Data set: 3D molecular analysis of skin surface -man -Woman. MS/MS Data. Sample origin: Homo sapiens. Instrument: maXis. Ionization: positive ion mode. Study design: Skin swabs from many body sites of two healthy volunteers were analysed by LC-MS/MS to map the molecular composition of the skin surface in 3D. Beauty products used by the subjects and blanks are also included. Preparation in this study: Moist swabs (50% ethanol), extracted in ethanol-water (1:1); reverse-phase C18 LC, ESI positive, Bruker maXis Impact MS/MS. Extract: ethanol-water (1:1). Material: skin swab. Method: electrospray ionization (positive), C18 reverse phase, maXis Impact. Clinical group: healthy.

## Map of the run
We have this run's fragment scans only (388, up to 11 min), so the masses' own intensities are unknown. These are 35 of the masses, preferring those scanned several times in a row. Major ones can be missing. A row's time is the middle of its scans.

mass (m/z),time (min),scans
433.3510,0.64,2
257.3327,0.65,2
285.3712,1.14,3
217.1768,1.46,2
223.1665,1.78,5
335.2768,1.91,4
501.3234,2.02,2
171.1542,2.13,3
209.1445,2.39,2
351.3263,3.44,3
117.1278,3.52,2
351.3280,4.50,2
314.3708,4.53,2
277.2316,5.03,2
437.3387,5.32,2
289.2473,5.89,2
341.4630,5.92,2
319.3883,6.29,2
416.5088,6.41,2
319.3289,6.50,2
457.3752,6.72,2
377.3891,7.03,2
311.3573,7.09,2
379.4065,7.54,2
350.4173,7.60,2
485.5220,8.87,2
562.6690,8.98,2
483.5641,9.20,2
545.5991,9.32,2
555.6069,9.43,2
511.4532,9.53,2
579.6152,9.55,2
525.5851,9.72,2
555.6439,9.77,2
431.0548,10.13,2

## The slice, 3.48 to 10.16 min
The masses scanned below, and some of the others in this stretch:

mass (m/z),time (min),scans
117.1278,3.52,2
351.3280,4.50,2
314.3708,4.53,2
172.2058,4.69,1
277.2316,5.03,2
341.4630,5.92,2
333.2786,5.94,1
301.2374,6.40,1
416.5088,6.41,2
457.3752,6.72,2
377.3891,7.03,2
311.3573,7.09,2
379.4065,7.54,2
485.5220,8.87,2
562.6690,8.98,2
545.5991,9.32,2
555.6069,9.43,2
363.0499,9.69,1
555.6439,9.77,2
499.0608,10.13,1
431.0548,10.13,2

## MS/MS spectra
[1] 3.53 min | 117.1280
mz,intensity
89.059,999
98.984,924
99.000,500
Best ion formula, uncertain: C7H17O+.

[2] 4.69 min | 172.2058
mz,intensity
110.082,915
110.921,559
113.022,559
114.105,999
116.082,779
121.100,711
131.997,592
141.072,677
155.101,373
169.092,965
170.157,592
Best ion formula, uncertain: C11H26N+. Much of the strong signal is not assigned to this ion.

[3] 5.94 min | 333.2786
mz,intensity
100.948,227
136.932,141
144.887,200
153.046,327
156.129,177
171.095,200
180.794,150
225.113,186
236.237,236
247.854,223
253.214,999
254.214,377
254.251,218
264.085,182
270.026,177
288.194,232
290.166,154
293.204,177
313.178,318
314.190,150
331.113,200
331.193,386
Best ion formula, uncertain: C20H38NaO2+. This ion alone may not settle the call. Much of the strong signal is not assigned to this ion.

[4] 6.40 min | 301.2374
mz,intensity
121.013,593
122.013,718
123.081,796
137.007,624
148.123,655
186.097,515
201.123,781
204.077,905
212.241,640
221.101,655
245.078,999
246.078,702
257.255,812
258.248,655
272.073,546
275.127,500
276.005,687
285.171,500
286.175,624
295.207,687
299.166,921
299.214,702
Best ion formula, uncertain: C17H33O4+. This scan alone may not settle the call.

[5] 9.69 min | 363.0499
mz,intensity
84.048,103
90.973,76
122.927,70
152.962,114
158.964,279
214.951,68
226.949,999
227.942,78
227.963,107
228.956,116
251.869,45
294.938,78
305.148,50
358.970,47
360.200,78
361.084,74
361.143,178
Likely inorganic or metal-containing ion.

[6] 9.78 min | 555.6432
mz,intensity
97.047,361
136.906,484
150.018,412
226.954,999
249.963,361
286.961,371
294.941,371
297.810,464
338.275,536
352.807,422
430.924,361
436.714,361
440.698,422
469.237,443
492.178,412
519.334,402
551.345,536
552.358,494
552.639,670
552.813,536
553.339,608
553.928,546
Likely inorganic or metal-containing ion.

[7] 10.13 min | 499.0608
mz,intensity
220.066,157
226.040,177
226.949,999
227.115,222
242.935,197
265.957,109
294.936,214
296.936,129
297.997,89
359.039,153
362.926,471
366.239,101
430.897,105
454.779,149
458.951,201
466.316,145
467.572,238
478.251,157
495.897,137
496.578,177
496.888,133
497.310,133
Likely inorganic or metal-containing ion.

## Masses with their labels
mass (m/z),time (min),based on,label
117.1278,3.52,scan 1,tentatively C7H17O+
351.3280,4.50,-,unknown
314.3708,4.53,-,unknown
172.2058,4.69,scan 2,tentatively C11H26N+ (the spectrum may be mixed)
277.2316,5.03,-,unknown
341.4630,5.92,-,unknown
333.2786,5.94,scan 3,tentatively C20H38NaO2+ (the spectrum may be mixed)
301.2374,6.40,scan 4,tentatively C17H33O4+
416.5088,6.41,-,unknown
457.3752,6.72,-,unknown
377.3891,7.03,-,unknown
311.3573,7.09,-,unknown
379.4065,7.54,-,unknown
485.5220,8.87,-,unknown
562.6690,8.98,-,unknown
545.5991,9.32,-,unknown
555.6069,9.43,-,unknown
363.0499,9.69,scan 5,probably an inorganic or metal-containing ion
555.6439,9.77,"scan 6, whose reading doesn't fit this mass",unknown
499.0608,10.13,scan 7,probably an inorganic or metal-containing ion
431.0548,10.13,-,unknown